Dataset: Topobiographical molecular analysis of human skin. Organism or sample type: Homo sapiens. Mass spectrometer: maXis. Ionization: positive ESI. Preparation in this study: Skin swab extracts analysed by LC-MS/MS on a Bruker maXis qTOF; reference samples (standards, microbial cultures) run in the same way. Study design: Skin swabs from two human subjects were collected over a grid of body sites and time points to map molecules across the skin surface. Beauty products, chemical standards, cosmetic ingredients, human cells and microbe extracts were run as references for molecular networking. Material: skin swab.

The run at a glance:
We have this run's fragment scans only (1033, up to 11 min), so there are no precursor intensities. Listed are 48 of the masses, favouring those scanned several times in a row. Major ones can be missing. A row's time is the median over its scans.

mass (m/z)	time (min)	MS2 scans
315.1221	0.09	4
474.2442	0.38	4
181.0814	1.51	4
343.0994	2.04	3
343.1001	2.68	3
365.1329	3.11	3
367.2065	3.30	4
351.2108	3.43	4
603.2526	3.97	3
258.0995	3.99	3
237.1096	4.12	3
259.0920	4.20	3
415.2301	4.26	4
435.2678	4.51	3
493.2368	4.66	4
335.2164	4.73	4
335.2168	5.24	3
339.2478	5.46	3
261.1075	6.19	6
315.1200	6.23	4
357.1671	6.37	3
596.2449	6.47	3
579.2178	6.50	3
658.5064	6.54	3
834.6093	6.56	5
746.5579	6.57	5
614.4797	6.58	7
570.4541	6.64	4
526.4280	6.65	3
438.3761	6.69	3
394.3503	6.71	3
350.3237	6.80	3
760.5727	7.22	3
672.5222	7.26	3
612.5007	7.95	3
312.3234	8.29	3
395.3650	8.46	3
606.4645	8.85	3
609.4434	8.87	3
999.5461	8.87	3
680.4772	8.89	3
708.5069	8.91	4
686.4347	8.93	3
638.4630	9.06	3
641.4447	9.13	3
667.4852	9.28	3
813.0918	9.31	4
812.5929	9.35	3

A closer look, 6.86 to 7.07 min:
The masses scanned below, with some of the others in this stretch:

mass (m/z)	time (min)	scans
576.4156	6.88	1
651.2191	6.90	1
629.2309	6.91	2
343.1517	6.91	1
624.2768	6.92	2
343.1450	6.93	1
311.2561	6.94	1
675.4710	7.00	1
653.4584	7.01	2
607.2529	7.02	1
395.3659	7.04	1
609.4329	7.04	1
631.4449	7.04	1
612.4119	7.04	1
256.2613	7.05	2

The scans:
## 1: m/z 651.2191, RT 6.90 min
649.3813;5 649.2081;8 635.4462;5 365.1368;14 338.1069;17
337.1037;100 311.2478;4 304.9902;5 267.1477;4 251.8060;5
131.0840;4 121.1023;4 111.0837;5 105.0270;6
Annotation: Composition C36H36NaO10+; not identified further. This scan alone may not settle the call.
Peaks: m/z 121.1023 C9H13+

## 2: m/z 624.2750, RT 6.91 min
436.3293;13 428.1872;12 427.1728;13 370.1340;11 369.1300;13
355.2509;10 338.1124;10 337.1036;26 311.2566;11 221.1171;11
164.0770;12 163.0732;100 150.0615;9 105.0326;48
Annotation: Ion C34H42NO10+, likely [M+NH4]+ of C34H38O10; structure open. Likely class: Benzene and substituted derivatives. This scan alone may not settle the call.
Peaks: m/z 105.0326 C7H5O+; m/z 163.0732 C10H11O2+; m/z 221.1171 C13H17O3+; m/z 337.1036 C20H17O5+; m/z 369.1300 C21H21O6+; m/z 427.1728 C24H27O7+

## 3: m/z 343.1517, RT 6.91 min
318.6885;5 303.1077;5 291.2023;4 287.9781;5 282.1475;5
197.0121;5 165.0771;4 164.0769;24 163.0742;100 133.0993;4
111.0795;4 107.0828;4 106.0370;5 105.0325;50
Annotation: [M+H]+ of C20H22O5; probably Di(propylene glycol) dibenzoate, CC(COCC(C)OC(=O)c1ccccc1)OC(=O)c1ccccc1 or a near isomer. Likely class: Benzene and substituted derivatives.
Peaks: m/z 105.0325 C7H5O+; m/z 111.0795 C7H11O+; m/z 133.0993 C10H13+; m/z 163.0742 C10H11O2+
Possible structures for C20H22O5 [M+H]+ (probability): Di(propylene glycol) dibenzoate, CC(COCC(C)OC(=O)c1ccccc1)OC(=O)c1ccccc1 0.31; 2-(2-benzoyloxypropoxy)propyl benzoate, CC(COC(=O)c1ccccc1)OCC(C)OC(=O)c1ccccc1 0.11; 3-(3-benzoyloxypropoxy)propyl benzoate, O=C(OCCCOCCCOC(=O)c1ccccc1)c1ccccc1 0.10; 2-(1-benzoyloxypropan-2-yloxy)propyl benzoate, CC(COC(=O)c1ccccc1)OC(C)COC(=O)c1ccccc1 0.09; something else 0.39

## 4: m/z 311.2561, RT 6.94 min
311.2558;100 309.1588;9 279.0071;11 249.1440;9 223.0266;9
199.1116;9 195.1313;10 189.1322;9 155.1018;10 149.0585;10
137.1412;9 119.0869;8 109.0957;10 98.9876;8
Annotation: Best ion formula, uncertain: C19H35O3+. This scan alone may not settle the call.

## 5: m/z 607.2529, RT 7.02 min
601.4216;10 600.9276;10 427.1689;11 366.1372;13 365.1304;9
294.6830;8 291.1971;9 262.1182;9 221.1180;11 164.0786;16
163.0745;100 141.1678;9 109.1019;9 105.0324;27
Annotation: Best ion formula, uncertain: C34H39O10+. Another ion of the same compound would help confirm this.
Peaks: m/z 105.0324 C7H5O+; m/z 109.1019 C8H13+; m/z 163.0745 C10H11O2+; m/z 221.1180 C13H17O3+; m/z 291.1971 C18H27O3+

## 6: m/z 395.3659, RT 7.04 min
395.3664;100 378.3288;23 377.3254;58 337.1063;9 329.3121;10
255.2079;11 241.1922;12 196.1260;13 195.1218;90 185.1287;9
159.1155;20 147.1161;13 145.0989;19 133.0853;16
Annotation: Best ion formula, uncertain: C29H47+. This scan alone may not settle the call.

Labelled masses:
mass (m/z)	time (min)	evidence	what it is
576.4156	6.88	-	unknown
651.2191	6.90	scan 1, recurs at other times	probably C36H36NaO10+ (perhaps background, or a peak's tail)
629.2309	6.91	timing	probably [M+Na]+ of the molecule that gives 624.2768 (C34H38O10)
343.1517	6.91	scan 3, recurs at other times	likely Di(propylene glycol) dibenzoate or an isomer, C20H22O5 [M+H]+, usually a lab contaminant (perhaps background, or a peak's tail)
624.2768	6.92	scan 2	probably C34H38O10 [M+NH4]+
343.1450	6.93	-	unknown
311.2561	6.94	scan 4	tentatively C19H35O3+
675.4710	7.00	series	probably a PEG-type polymer or detergent, in a series 44.026 Da apart in neutral mass
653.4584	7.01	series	probably a PEG-type polymer or detergent, in a series 44.026 Da apart in neutral mass
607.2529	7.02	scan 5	tentatively C34H39O10+
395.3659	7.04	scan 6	tentatively C29H47+
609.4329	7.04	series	probably a PEG-type polymer or detergent, in a series 44.026 Da apart in neutral mass
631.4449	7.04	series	probably a PEG-type polymer or detergent, in a series 44.026 Da apart in neutral mass
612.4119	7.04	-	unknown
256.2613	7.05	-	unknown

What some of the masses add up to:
- At 6.92 min, 2 masses probably come from one molecule, C34H38O10: 624.2768 [M+NH4]+ and 629.2309 [M+Na]+.